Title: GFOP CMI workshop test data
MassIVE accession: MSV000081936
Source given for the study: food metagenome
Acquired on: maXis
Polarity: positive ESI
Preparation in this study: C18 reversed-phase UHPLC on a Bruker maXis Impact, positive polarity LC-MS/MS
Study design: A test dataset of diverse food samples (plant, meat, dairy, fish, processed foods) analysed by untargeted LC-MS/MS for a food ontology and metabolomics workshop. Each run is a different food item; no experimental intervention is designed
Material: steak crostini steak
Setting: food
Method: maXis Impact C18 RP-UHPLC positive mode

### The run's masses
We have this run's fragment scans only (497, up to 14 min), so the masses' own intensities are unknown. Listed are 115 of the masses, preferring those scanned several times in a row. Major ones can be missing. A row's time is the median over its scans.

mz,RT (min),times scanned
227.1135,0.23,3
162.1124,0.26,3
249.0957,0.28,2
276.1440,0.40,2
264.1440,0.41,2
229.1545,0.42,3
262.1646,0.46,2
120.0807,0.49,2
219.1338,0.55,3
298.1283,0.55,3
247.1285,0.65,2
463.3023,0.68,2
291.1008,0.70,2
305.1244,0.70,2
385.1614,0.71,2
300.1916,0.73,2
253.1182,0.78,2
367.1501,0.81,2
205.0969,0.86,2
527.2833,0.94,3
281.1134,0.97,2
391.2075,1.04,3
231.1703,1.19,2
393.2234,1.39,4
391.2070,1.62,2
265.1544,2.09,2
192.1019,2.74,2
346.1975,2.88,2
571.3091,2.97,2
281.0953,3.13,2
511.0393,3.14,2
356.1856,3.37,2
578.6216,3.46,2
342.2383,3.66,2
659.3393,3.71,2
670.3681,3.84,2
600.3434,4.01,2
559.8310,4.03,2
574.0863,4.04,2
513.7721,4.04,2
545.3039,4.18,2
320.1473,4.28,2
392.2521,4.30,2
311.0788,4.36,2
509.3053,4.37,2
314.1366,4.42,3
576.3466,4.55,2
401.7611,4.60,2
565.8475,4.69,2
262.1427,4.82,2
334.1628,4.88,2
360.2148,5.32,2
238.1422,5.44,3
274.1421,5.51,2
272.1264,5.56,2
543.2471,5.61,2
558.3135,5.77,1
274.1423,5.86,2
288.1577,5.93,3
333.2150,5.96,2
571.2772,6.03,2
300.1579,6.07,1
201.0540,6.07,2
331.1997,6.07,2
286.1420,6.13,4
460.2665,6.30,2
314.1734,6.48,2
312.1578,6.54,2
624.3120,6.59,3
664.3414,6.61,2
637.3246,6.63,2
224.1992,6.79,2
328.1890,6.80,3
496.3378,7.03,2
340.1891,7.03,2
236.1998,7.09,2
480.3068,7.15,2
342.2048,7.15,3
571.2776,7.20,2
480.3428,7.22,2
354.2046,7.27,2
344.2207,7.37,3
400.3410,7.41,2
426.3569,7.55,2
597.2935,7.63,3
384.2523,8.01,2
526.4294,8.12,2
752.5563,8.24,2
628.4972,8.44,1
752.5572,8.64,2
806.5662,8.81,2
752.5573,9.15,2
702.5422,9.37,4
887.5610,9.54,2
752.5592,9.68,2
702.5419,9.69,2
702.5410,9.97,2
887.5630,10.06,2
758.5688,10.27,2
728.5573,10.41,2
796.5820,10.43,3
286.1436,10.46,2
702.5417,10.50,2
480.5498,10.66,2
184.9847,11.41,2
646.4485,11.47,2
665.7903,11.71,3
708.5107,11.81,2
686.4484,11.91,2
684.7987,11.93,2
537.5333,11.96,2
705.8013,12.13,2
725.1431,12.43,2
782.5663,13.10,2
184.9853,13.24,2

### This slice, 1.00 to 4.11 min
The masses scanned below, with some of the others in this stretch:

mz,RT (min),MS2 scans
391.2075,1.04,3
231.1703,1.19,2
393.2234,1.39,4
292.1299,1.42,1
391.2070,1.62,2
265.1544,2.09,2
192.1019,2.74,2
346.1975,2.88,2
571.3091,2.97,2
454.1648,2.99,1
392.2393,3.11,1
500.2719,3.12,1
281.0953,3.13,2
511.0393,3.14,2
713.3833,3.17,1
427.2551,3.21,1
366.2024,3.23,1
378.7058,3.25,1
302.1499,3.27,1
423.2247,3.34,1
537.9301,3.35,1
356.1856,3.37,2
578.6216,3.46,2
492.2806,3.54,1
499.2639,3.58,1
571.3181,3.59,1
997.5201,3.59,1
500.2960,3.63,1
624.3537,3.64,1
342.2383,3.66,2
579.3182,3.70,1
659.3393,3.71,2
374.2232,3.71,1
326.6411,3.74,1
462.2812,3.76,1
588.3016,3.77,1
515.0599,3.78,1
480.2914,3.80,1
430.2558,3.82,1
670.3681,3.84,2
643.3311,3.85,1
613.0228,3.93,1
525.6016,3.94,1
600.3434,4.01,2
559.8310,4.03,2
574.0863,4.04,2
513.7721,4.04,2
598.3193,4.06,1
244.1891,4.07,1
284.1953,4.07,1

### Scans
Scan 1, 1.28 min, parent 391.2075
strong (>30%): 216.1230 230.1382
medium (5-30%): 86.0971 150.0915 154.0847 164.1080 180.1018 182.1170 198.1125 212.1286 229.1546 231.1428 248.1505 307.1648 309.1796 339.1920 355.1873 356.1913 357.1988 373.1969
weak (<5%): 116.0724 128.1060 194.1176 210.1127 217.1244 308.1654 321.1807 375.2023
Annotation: C17H31N2O8+; most likely C17H30N2O8 as [M+H]+. No structure assigned. Likely class: Carboxylic acids and derivatives.
Fragment ions:
- 373.1969: C17H29N2O7+
- 355.1873: C17H27N2O6+
- 309.1796: C16H25N2O4+
- 307.1648: C16H23N2O4+
- 248.1505: C11H22NO5+
- 230.1382: C11H20NO4+
- 229.1546: C11H21N2O3+
- 216.1230: C10H18NO4+
- 212.1286: C11H18NO3+
- 198.1125: C10H16NO3+
- 194.1176: C11H16NO2+
- 182.1170: C10H16NO2+
- 180.1018: C10H14NO2+
- 164.1080: C10H14NO+
- 154.0847: C8H12NO2+
- 150.0915: C9H12NO+
- 86.0971: C5H12N+
Possible structures for C17H30N2O8 [M+H]+ (probability):
- 0.17 CC(C)CC(NCC(=O)C(O)C(O)C(O)CO)C(=O)N1CCCC1C(=O)O (in silico)
- 0.03 CCC(C)C(NCC(=O)C(O)C(O)C(O)CO)C(=O)N1CCCC1C(=O)O (in silico)
- 0.80 something else

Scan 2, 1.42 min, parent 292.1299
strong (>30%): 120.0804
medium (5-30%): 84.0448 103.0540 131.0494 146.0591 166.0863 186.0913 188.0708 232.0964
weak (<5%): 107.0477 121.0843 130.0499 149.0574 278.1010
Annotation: Tentative composition C14H18N3O4+. This scan alone may not settle the call.
Fragment ions:
- 232.0964: C13H14NO3+
- 188.0708: C11H10NO2+
- 186.0913: C12H12NO+
- 166.0863: C9H12NO2+
- 146.0591: C9H8NO+
- 131.0494: C9H7O+
- 120.0804: C8H10N+
- 103.0540: C8H7+
- 84.0448: C4H6NO+
Possible structures for C14H17N3O4 [M+H]+ (probability):
- 0.23 NC(CO)C(=O)NC(Cc1c[nH]c2ccccc12)C(=O)O
- 0.77 something else

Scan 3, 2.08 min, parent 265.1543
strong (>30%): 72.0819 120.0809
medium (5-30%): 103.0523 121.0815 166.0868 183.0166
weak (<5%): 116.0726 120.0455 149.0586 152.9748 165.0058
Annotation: C14H21N2O3+; most likely C14H20N2O3 as [M+H]+. No structure assigned. Likely class: Carboxylic acids and derivatives.
Fragment ions:
- 166.0868: C9H12NO2+
- 149.0586: C9H9O2+
- 120.0809: C8H10N+
- 120.0455: C7H6NO+
- 103.0523: C8H7+
- 72.0819: C4H10N+
Possible structures for C14H20N2O3 [M+H]+ (probability):
- 0.10 Valylphenylalanine, CC(C)C(N)C(=O)NC(Cc1ccccc1)C(=O)O
- 0.90 something else

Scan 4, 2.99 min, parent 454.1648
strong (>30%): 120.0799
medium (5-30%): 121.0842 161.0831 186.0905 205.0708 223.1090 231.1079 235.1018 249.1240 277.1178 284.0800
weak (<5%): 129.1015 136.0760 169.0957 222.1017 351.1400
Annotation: C20H28N3O7S+; most likely C20H27N3O7S as [M+H]+. No structure assigned. Likely class: Carboxylic acids and derivatives.
Fragment ions:
- 284.0800: C9H18NO7S+
- 222.1017: C14H12N3+
- 205.0708: C8H13O6+
- 186.0905: C12H12NO+
- 129.1015: C6H13N2O+
- 120.0799: C8H10N+
Possible structures for C20H27N3O7S [M+H]+ (probability):
- 0.16 C=CC[S+]([O-])CC(NC(=O)C(Cc1ccccc1)NC(=O)CCC(N)C(=O)O)C(=O)O (in silico)
- 0.84 something else

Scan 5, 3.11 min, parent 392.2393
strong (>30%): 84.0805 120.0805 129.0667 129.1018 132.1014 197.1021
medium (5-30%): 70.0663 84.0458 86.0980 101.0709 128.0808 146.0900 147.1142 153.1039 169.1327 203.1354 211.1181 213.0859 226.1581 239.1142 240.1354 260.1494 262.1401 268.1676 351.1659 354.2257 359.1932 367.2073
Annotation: Small ions: 101.0709 C4H9N2O+, 86.0980 C5H12N+, 84.0805 C5H10N+, 84.0458 C4H6NO+, 70.0663 C4H8N+.

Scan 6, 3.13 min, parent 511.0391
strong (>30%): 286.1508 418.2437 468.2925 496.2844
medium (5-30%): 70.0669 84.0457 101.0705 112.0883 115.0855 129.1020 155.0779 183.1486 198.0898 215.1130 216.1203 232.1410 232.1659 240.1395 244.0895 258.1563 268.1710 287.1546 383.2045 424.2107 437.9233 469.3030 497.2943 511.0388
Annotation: Small ions: 115.0855 C5H11N2O+, 101.0705 C4H9N2O+, 84.0457 C4H6NO+.

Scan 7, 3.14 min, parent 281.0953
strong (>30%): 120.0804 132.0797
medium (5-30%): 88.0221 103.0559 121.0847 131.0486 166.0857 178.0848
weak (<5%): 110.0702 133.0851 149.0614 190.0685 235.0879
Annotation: Likely 3-phenyl-2-(1,3-thiazolidine-4-carbonylamino)propanoic acid, O=C(O)C(Cc1ccccc1)NC(=O)C1CSCN1 or a close isomer (C13H16N2O3S, [M+H]+). Likely class: Carboxylic acids and derivatives.
Fragment ions:
- 178.0848: C10H12NO2+
- 166.0857: C9H12NO2+
- 132.0797: C9H10N+
- 131.0486: C9H7O+
- 120.0804: C8H10N+
- 103.0559: C5H11S+
- 88.0221: C3H6NS+

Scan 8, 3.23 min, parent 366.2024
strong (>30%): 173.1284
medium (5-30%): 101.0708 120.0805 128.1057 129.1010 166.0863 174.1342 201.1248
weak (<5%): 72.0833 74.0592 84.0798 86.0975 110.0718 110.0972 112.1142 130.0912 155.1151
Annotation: Tentatively Thr-Val-Phe, CC(C)C(NC(=O)C(N)C(C)O)C(=O)NC(Cc1ccccc1)C(=O)O or a related isomer (C18H27N3O5, [M+H]+). Likely class: Polypeptides.
Fragment ions:
- 173.1284: C8H17N2O2+
- 166.0863: C9H12NO2+
- 129.1010: C6H13N2O+
- 128.1057: C7H14NO+
- 120.0805: C8H10N+
- 101.0708: C4H9N2O+
- 86.0975: C5H12N+

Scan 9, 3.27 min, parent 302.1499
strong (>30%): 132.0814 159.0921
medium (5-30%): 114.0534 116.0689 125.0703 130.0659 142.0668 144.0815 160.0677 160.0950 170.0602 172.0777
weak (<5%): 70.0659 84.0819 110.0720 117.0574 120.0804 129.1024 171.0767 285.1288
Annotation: Likely trp-pro, NC(Cc1c[nH]c2ccccc12)C(=O)N1CCCC1C(=O)O or a close isomer (C16H19N3O3, [M+H]+). Likely class: Carboxylic acids and derivatives.
Fragment ions:
- 171.0767: C7H11N2O3+
- 170.0602: C11H8NO+
- 159.0921: C10H11N2+
- 144.0815: C10H10N+
- 132.0814: C9H10N+
- 130.0659: C9H8N+
- 125.0703: C6H9N2O+
- 116.0689: C5H10NO2+
- 114.0534: C5H8NO2+
- 70.0659: C4H8N+

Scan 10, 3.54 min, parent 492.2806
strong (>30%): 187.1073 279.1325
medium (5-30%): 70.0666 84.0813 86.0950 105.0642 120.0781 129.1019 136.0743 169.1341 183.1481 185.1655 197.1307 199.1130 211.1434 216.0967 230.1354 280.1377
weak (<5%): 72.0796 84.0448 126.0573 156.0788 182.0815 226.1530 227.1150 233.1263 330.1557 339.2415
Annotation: Small ions: 105.0642 C3H9N2O2+, 86.0950 C5H12N+, 84.0813 C5H10N+, 70.0666 C4H8N+.

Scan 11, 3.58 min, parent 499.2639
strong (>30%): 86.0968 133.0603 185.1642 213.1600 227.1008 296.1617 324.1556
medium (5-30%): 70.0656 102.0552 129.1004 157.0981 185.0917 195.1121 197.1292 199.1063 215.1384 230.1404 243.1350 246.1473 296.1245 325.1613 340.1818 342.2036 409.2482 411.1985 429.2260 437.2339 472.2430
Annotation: Small ions: 102.0552 C4H8NO2+, 86.0968 C5H12N+, 70.0656 C4H8N+.

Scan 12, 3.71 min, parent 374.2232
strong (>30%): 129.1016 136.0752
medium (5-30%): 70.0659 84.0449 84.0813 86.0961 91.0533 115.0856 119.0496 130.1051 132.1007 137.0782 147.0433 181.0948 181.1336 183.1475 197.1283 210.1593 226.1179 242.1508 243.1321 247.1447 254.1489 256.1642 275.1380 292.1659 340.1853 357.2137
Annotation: Small ions: 115.0856 C5H11N2O+, 86.0961 C5H12N+, 84.0813 C5H10N+, 84.0449 C4H6NO+, 70.0659 C4H8N+.

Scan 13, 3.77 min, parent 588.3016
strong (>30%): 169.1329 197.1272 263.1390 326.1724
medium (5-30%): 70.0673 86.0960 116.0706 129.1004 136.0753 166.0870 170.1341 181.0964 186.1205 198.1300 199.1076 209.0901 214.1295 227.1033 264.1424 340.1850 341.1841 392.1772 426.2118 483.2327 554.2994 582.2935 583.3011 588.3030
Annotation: Likely CC(C)C(NC(=O)C1CCCN1)C(=O)NC(CCC(=O)O)C(=O)N1CCCC1C(=O)NC(Cc1ccccc1)C(=O)O or a close isomer (C29H41N5O8, [M+H]+). Likely class: Polypeptides.
Fragment ions:
- 588.3030: C29H42N5O8+ precursor
- 263.1390: C14H19N2O3+
- 214.1295: C8H16N5O2+
- 199.1076: C9H15N2O3+
- 197.1272: C10H17N2O2+
- 181.0964: C9H13N2O2+
- 169.1329: C9H17N2O+
- 166.0870: C9H12NO2+
- 136.0753: C8H10NO+
- 116.0706: C5H10NO2+
- 86.0960: C5H12N+

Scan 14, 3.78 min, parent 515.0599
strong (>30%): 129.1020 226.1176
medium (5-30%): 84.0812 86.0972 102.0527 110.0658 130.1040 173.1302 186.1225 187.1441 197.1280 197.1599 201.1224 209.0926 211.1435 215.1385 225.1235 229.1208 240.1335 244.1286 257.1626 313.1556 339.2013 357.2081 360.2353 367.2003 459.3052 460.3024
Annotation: Small ions: 86.0972 C5H12N+, 84.0812 C5H10N+.

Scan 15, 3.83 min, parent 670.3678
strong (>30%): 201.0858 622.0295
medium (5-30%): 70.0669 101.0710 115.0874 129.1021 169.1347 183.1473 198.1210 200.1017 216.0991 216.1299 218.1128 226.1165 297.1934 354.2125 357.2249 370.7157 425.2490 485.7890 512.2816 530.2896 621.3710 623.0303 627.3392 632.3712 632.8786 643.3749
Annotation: Small ions: 115.0874 C5H11N2O+, 101.0710 C4H9N2O+.

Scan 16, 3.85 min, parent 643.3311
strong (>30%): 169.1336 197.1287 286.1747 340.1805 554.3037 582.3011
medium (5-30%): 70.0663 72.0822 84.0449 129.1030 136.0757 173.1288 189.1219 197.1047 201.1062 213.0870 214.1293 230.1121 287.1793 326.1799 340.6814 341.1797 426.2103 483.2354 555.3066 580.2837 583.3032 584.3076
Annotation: Small ions: 84.0449 C4H6NO+, 72.0822 C4H10N+, 70.0663 C4H8N+.

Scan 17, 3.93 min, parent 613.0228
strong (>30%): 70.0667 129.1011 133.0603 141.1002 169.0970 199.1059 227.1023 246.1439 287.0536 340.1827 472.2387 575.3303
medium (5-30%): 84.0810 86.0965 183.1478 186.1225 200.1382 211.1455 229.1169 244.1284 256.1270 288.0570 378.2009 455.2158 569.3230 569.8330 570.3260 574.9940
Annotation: Small ions: 86.0965 C5H12N+, 84.0810 C5H10N+, 70.0667 C4H8N+.

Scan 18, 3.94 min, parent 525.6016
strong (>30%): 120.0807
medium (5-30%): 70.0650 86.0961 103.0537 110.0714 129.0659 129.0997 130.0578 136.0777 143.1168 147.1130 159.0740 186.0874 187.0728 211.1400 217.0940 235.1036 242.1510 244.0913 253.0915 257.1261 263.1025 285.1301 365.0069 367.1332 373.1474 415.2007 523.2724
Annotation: Small ions: 86.0961 C5H12N+, 70.0650 C4H8N+.

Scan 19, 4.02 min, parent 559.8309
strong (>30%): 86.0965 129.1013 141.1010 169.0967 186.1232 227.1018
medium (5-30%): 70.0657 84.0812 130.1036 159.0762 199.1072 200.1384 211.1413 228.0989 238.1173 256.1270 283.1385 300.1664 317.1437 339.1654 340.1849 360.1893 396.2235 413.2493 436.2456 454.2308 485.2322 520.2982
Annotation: Small ions: 86.0965 C5H12N+, 84.0812 C5H10N+, 70.0657 C4H8N+.

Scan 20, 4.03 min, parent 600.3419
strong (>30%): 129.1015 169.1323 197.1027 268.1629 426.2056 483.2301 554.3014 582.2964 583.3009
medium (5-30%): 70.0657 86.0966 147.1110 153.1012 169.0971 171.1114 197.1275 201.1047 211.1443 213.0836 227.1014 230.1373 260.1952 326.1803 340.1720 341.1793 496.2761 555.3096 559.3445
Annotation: Neutral losses: C2H6O to 554.3014. Small ions: 147.1110 C6H15N2O2+, 86.0966 C5H12N+, 70.0657 C4H8N+.

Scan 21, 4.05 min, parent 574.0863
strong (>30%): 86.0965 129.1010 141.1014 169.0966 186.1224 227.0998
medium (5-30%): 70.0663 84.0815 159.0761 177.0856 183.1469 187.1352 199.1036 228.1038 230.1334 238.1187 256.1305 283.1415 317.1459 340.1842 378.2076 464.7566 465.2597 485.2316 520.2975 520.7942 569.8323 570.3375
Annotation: Small ions: 86.0965 C5H12N+, 84.0815 C5H10N+, 70.0663 C4H8N+.

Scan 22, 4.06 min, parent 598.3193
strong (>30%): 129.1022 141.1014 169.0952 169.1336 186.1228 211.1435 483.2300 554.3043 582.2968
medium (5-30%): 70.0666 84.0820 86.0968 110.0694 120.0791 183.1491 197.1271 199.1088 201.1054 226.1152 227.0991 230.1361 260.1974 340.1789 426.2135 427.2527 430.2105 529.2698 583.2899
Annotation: Small ions: 86.0968 C5H12N+, 84.0820 C5H10N+, 70.0666 C4H8N+.

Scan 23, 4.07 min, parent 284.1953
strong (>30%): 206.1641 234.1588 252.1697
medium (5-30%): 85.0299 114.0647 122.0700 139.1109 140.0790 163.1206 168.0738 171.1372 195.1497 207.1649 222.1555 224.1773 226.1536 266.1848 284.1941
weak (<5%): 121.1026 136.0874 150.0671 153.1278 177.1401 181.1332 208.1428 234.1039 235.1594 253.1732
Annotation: C14H26N3O3+; most likely C14H25N3O3 as [M+H]+. No structure assigned.
Fragment ions:
- 284.1941: C14H26N3O3+ precursor
- 266.1848: C14H24N3O2+
- 252.1697: C13H22N3O2+
- 234.1588: C13H20N3O+
- 226.1536: C11H20N3O2+
- 208.1428: C11H18N3O+
- 206.1641: C12H20N3+
- 195.1497: C11H19N2O+
- 177.1401: C11H17N2+
- 171.1372: C10H19O2+
- 139.1109: C9H15O+
- 122.0700: C6H8N3+
- 121.1026: C9H13+
- 114.0647: C4H8N3O+
- 85.0299: C4H5O2+

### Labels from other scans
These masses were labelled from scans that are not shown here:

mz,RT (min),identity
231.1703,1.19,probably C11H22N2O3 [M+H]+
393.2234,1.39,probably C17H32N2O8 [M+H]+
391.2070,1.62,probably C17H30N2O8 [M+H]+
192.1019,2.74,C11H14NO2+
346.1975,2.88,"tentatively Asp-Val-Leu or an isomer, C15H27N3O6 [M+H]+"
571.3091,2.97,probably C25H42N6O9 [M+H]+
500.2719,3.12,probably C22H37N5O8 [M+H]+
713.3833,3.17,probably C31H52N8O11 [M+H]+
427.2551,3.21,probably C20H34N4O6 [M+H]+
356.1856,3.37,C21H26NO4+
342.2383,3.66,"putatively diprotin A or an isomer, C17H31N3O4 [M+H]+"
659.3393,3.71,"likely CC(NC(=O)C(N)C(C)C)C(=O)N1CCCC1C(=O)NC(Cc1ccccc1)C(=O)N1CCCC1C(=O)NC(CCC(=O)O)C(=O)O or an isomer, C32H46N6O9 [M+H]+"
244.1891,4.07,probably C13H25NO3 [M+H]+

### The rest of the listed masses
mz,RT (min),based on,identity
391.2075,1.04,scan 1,probably C17H30N2O8 [M+H]+
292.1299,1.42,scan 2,tentatively C14H18N3O4+
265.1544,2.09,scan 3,probably C14H20N2O3 [M+H]+
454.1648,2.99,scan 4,probably C20H27N3O7S [M+H]+
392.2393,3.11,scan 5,unknown
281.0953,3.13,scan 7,"likely 3-phenyl-2-(1,3-thiazolidine-4-carbonylamino)propanoic acid or an isomer, C13H16N2O3S [M+H]+"
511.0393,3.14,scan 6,unknown
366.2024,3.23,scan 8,"tentatively Thr-Val-Phe or an isomer, C18H27N3O5 [M+H]+"
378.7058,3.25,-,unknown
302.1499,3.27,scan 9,"likely trp-pro or an isomer, C16H19N3O3 [M+H]+"
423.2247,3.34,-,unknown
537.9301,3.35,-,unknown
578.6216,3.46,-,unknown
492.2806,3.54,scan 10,unknown
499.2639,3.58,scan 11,unknown
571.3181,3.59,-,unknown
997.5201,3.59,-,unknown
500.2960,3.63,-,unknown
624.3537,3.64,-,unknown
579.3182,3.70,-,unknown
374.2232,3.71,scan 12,unknown
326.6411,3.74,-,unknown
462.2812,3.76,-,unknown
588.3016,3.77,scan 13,"likely CC(C)C(NC(=O)C1CCCN1)C(=O)NC(CCC(=O)O)C(=O)N1CCCC1C(=O)NC(Cc1ccccc1)C(=O)O or an isomer, C29H41N5O8 [M+H]+"
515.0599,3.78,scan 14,unknown
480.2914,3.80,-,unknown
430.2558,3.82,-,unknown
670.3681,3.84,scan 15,unknown
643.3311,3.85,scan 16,unknown
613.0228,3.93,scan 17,unknown
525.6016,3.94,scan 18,unknown
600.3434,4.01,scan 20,unknown
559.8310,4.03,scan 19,unknown
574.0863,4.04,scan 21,unknown
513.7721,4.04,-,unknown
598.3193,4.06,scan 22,unknown
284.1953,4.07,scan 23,probably C14H25N3O3 [M+H]+